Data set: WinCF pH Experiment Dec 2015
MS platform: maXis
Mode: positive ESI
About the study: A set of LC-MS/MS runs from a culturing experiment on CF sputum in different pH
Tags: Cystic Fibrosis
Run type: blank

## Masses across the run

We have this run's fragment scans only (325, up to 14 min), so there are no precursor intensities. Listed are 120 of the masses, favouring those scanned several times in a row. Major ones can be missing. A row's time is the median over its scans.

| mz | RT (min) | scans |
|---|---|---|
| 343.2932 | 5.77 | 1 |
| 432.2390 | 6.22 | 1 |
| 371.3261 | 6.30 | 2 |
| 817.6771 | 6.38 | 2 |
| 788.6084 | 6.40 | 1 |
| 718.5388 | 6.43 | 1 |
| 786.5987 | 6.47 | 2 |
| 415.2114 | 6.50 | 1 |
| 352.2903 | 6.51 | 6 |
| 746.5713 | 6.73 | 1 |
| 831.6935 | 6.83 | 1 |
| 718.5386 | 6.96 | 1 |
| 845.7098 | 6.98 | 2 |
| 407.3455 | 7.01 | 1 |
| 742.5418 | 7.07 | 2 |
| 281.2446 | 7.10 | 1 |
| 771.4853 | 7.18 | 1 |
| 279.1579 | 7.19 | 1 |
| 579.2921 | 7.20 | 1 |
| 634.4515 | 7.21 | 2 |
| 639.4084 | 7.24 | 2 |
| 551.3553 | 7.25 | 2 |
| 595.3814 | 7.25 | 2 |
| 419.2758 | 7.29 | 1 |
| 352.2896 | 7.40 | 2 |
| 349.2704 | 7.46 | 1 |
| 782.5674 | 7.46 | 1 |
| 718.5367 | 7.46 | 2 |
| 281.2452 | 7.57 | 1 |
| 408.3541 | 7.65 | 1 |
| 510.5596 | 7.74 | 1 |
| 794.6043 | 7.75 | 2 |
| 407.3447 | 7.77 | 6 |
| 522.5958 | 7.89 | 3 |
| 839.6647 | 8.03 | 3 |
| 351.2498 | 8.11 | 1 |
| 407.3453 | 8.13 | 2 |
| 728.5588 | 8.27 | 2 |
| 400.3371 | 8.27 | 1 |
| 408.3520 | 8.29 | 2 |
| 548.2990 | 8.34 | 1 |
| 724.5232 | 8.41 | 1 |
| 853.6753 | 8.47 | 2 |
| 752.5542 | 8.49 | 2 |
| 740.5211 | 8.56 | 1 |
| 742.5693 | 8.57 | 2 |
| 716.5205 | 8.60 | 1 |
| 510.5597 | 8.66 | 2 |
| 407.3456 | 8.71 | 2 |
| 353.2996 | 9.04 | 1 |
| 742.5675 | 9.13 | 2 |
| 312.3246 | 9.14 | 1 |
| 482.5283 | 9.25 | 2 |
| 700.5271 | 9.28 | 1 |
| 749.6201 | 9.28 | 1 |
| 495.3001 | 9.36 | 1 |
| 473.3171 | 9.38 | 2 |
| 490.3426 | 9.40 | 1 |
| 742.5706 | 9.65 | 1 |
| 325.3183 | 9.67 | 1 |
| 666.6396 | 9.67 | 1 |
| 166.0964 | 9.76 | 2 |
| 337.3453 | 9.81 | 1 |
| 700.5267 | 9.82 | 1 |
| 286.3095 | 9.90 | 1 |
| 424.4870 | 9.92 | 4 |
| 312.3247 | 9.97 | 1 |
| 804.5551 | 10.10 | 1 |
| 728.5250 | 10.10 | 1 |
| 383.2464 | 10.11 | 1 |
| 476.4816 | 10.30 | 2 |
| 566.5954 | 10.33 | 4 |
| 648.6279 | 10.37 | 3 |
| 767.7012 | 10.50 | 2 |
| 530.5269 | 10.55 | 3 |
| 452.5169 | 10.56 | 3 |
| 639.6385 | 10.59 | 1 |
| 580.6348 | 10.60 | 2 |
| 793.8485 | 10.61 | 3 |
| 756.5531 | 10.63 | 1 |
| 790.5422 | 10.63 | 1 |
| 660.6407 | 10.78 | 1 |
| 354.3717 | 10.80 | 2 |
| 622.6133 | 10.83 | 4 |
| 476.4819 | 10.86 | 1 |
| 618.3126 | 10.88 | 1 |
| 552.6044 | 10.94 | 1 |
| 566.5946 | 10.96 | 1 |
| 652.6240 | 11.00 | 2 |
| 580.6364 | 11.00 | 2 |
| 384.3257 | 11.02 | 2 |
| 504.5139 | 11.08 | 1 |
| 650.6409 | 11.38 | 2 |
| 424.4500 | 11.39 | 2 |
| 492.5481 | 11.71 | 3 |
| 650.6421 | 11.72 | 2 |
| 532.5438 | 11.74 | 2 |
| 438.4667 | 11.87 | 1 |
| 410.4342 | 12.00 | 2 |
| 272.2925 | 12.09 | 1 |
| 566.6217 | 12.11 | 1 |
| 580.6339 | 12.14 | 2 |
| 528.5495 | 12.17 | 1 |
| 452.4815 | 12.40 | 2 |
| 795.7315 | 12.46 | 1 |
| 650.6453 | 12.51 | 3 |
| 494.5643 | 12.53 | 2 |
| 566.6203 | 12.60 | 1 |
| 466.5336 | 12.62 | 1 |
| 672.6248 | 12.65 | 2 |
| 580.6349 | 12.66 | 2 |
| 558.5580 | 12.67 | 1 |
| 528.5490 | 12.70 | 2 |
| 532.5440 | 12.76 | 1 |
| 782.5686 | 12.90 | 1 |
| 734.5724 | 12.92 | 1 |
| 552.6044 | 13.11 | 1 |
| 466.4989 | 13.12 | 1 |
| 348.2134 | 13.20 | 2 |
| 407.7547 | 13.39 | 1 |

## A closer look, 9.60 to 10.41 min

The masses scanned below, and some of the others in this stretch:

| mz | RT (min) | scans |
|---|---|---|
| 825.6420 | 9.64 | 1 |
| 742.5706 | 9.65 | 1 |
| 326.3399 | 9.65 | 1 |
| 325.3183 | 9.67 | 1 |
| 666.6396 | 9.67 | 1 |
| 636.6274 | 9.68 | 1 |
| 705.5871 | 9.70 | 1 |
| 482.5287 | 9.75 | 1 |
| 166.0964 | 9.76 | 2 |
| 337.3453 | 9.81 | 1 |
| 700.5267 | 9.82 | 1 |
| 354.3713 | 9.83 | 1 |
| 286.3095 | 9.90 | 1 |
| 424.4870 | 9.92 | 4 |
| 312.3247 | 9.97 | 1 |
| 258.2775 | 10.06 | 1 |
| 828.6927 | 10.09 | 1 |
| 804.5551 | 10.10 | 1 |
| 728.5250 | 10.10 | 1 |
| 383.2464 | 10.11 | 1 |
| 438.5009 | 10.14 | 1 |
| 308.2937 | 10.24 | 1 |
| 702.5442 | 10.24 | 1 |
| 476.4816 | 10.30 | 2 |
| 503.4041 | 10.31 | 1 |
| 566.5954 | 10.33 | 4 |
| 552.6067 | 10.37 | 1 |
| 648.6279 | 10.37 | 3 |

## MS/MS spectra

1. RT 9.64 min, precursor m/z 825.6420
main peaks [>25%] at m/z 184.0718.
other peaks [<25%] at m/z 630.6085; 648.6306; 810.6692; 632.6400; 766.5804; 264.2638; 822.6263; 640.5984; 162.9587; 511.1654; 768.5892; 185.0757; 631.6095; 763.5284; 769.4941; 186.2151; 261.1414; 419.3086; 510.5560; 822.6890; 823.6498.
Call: Tentative composition C47H90N2O7P+. Confidence 0.74.
Assigned peaks:
- 510.5560 C34H72NO+
- 640.5984 C43H78NO2+ (loss of C4H12NO5P)
- 768.5892 C44H83NO7P+ (loss of C3H7N)

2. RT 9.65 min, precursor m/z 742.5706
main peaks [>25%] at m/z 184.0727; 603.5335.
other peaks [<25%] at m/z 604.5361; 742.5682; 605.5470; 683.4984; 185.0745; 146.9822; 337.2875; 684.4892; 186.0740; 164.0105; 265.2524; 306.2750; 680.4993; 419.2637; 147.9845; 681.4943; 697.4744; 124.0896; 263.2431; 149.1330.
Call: Likely formula C42H80NO7P ([M+H]+, ion C42H81NO7P+). Confidence 0.89. Class: Glycerophospholipids.
Assigned peaks:
- 603.5335 C39H71O4+ (loss of C3H10NO3P)
- 604.5361 C35H75NO4P+ (loss of C7H6O3)
- 605.5470 C39H73O4+ (loss of C3H8NO3P)
- 683.4984 C39H72O7P+ (loss of C3H9N)
- 742.5682 precursor

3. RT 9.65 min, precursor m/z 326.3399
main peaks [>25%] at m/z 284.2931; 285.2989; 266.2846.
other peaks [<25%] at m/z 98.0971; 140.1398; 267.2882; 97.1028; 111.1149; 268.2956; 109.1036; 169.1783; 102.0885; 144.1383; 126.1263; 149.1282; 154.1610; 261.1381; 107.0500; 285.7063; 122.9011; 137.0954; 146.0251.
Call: Composition C21H44NO+; not identified further. Confidence 0.92.
Assigned peaks:
- 98.0971 C6H12N+
- 126.1263 C8H16N+
- 144.1383 C8H18NO+ (loss of C13H26)
- 266.2846 C18H36N+ (loss of C3H8O)
- 284.2931 C18H38NO+ (loss of C3H6)
Possible structures for C21H43NO [M+H]+ (probability):
- 0.13 N-propyloctadecanamide, CCCCCCCCCCCCCCCCCC(=O)NCCC
- 0.87 something else

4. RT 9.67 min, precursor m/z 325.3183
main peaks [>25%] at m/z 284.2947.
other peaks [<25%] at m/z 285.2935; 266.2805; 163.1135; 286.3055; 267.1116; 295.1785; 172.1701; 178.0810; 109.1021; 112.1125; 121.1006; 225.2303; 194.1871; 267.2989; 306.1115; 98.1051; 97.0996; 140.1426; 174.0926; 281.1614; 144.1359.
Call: Tentative composition C20H41N2O+. The call may need more than this one scan. Confidence 0.64.
Assigned peaks:
- 97.0996 C7H13+
- 112.1125 C7H14N+
- 121.1006 C9H13+
- 140.1426 C9H18N+ (loss of C11H23NO)
- 172.1701 C10H22NO+ (loss of C10H19N)
- 225.2303 C14H29N2+ (loss of C6H12O)
- 284.2947 C18H38NO+ (loss of C2H3N)

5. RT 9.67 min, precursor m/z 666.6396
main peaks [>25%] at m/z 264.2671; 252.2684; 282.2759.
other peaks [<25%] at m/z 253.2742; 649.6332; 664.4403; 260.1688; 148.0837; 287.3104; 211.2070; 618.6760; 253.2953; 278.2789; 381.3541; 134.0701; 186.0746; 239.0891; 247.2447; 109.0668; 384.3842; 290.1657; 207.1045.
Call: By mass alone: 134.0701 C7H8N3+. Tentative formulas, best first: C42H84NO4+ 0.13. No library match.

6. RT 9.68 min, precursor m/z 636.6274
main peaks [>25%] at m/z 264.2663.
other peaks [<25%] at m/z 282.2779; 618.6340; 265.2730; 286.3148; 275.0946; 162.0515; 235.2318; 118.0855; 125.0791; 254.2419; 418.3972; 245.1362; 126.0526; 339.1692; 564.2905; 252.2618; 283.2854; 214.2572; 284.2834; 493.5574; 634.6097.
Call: The fragments point to ceramide: Cer 18:1;O2/23:0, C41H81NO3, [M+H]+.
Assigned peaks:
- 118.0855 C5H12NO2+
- 264.2663 C18H34N+
- 282.2779 C18H36NO+

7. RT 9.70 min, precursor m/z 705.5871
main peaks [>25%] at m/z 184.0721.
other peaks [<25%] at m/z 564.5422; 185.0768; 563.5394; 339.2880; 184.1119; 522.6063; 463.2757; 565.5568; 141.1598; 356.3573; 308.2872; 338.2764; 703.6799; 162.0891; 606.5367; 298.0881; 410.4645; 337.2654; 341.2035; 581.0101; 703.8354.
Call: Level 3: SM 34:0;O2 | C39H81N2O6P | [M+H]+.
Assigned peaks:
- 184.1119 C13H14N+
- 339.2880 C21H39O3+

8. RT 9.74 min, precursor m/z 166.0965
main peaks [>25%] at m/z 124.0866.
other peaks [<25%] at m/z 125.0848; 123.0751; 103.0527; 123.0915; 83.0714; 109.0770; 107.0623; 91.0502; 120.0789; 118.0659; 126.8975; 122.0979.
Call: Likely formula C8H11N3O ([M+H]+, ion C8H12N3O+). This scan alone may not settle the call. Confidence 0.76.
Assigned peaks:
- 123.0915 C7H11N2+ (loss of HNCO)
- 124.0866 C6H10N3+ (loss of C2H2O)
Possible structures for C8H11N3O [M+H]+ (probability):
- 0.13 N-(4,6-dimethylpyrimidin-2-yl)acetamide, CC(=O)Nc1nc(C)cc(C)n1
- 0.87 something else

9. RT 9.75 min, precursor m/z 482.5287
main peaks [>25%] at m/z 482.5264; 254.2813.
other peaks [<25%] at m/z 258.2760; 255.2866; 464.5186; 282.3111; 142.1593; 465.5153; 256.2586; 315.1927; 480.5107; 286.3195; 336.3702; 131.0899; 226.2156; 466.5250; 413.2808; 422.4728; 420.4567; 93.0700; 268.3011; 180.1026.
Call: Composition C32H68NO+; not identified further. This scan alone may not settle the call.

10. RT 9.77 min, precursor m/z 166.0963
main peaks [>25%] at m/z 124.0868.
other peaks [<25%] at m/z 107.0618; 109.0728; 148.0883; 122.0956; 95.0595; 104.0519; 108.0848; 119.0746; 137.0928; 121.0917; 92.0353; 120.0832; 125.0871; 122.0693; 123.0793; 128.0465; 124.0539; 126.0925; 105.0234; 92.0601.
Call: Likely formula C8H11N3O ([M+H]+, ion C8H12N3O+). Confidence 0.70.
Assigned peaks:
- 95.0595 C5H7N2+ (loss of C3H5NO)
- 124.0868 C6H10N3+ (loss of C2H2O)
Possible structures for C8H11N3O [M+H]+ (probability):
- 0.04 CC(=O)Nc1c(N)cccc1N (in silico)
- 0.03 CC(=O)Nc1nc(N)ccc1C (in silico)
- 0.03 CC(=O)Nc1cc(C)cc(N)n1 (in silico)
- 0.90 something else

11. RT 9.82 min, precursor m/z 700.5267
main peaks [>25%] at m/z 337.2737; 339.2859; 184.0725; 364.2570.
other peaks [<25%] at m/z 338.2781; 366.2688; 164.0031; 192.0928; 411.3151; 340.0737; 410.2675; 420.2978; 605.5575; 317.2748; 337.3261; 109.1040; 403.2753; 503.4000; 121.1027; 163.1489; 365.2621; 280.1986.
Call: Tentative composition C39H75NO7P+. Confidence 0.64.
Assigned peaks:
- 337.2737 C21H37O3+
- 339.2859 C21H39O3+
- 364.2570 C22H36O4+•
- 410.2675 C19H41NO6P+

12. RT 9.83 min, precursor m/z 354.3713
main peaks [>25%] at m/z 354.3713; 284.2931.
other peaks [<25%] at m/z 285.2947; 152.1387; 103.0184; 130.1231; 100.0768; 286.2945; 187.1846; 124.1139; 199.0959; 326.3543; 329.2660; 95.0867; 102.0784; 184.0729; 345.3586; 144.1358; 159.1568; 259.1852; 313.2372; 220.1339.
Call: Likely formula C23H47NO ([M+H]+, ion C23H48NO+).

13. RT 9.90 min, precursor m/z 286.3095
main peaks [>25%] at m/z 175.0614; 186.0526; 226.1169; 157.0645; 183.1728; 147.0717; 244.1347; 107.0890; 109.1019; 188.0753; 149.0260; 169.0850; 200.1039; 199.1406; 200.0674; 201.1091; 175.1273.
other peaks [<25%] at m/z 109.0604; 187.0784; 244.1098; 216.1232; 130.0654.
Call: Formula: undetermined. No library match.

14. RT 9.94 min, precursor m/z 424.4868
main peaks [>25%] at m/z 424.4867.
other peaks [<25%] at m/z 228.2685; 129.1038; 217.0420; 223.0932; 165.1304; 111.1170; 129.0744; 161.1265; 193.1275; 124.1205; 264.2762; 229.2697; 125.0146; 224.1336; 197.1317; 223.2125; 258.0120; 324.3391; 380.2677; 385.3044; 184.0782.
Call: Tentative composition C29H62N+. This scan alone may not settle the call.

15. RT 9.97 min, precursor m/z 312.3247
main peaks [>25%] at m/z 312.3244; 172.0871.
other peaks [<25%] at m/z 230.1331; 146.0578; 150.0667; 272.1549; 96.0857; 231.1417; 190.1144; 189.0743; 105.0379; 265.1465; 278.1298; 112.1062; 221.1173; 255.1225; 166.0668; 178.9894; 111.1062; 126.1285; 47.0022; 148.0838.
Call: Tentative composition C20H42NO+. This scan alone may not settle the call. Some main peaks are unassigned, so the spectrum may be mixed.

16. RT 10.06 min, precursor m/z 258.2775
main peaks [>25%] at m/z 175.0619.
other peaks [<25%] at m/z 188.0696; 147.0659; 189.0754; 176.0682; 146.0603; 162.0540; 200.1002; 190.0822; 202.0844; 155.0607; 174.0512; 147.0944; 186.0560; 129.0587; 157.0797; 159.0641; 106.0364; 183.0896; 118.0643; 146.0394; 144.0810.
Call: Tentative composition C16H36NO+. Some main peaks are unassigned, so the spectrum may be mixed.

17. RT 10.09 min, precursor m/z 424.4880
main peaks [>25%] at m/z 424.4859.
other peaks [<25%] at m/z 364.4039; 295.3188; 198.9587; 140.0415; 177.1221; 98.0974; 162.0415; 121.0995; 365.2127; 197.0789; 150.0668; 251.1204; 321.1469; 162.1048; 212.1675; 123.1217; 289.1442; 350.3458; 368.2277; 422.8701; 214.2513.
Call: Tentative composition C29H62N+. This scan alone may not settle the call.

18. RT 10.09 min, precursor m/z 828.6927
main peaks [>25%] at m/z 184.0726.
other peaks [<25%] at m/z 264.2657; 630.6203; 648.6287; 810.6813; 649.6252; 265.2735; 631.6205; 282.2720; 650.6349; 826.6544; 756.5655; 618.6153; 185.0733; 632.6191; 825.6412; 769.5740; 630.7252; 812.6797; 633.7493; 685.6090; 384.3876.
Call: Losses from the precursor: H2O to 810.6813, C6H12O6 to 648.6287. Formula: undetermined. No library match.

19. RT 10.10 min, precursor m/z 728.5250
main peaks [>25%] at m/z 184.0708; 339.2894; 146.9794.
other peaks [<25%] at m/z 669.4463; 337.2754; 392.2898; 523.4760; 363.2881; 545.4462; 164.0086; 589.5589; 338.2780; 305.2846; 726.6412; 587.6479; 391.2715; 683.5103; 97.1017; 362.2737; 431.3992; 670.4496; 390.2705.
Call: By mass alone: 97.1017 C7H13+. Formula: undetermined. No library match.

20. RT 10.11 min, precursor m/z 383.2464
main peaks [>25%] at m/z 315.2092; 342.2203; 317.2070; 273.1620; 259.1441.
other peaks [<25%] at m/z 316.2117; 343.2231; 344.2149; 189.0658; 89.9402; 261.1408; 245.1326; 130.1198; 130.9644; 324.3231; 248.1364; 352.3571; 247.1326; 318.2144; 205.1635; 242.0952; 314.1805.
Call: Tentative composition C27H31N2+. Some main peaks are unassigned, so the spectrum may be mixed.

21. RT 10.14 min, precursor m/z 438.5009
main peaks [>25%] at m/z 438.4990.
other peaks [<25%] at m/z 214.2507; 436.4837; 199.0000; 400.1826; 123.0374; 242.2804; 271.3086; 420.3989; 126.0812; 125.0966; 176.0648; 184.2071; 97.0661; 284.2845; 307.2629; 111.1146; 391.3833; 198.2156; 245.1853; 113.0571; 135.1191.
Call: Tentative composition C30H64N+.

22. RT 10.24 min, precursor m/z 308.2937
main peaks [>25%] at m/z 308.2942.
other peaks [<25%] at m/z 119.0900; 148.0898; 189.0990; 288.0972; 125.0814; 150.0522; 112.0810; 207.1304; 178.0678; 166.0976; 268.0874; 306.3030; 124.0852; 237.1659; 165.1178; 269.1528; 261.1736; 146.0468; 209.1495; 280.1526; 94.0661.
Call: Tentative composition C20H38NO+. This scan alone may not settle the call. Some main peaks are unassigned, so the spectrum may be mixed.

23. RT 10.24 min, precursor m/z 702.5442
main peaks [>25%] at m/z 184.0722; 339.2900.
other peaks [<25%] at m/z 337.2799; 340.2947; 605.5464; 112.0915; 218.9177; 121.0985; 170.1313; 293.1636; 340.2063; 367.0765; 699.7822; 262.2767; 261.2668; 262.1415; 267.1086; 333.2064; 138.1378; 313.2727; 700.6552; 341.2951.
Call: Tentative composition C39H77NO7P+. This scan alone may not settle the call. Confidence 0.55.
Assigned peaks:
- 262.1415 C15H20NO3+
- 313.2727 C19H37O3+
- 333.2064 C20H29O4+
- 339.2900 C21H39O3+
- 605.5464 C39H73O4+ (loss of H4NO3P)

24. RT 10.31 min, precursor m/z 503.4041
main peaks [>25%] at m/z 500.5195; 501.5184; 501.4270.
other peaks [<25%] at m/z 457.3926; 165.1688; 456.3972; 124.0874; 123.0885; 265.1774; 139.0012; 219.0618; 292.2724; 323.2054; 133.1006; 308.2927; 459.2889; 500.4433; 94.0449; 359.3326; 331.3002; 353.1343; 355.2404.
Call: By mass alone: 133.1006 C10H13+. Formula: undetermined. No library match.

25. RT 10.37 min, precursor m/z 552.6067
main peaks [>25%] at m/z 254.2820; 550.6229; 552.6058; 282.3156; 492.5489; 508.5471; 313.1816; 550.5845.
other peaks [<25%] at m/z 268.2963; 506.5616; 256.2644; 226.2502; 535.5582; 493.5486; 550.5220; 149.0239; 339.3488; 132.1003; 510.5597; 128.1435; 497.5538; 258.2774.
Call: Losses from the precursor: C3H6 to 510.5597. By mass alone: 128.1435 C8H18N+. Formula: undetermined. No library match.

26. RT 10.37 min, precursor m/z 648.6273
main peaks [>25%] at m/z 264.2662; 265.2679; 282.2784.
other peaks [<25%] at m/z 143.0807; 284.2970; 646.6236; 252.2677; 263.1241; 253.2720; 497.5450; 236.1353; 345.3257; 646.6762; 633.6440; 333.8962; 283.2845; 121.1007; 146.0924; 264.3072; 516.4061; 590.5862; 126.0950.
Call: Lipid: Cer 18:1;O2/24:1 (C42H81NO3, [M+H]+).
Assigned peaks:
- 121.1007 C9H13+
- 252.2677 C17H34N+
- 264.2662 C18H34N+
- 282.2784 C18H36NO+
- 590.5862 C39H76NO2+ (loss of C3H6O)

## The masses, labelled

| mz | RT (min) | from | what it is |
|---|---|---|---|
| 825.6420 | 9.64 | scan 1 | tentatively C47H90N2O7P+ |
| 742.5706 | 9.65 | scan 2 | probably C42H80NO7P [M+H]+ |
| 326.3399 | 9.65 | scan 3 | C21H44NO+ |
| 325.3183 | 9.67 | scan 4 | tentatively C20H41N2O+ |
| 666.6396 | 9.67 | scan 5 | no label |
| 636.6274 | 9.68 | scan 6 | Cer 18:1;O2/23:0, C41H81NO3 [M+H]+ |
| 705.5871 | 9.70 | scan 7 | SM 34:0;O2, C39H81N2O6P [M+H]+ |
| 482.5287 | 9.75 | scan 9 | probably C32H68NO+ |
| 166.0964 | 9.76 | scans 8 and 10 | probably C8H11N3O [M+H]+ |
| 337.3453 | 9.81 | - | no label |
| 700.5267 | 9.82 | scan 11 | tentatively C39H75NO7P+ |
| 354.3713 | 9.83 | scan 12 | probably C23H47NO [M+H]+ |
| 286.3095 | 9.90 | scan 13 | no label |
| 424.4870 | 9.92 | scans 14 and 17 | tentatively C29H62N+ |
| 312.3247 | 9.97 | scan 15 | tentatively C20H42NO+ (the spectrum may be mixed) |
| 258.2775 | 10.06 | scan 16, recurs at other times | tentatively C16H36NO+ (the spectrum may be mixed) (perhaps background, or a peak's tail) |
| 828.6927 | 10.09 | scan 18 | no label |
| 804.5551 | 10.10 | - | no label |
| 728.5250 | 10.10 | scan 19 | no label |
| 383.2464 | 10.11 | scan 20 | tentatively C27H31N2+ (the spectrum may be mixed) |
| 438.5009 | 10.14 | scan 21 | tentatively C30H64N+ |
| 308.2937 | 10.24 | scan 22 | tentatively C20H38NO+ (the spectrum may be mixed) |
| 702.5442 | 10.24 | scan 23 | tentatively C39H77NO7P+ |
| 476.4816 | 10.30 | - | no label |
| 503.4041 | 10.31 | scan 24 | no label |
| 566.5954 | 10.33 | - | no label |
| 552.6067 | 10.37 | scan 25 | no label |
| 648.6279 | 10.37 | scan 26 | Cer 18:1;O2/24:1, C42H81NO3 [M+H]+ |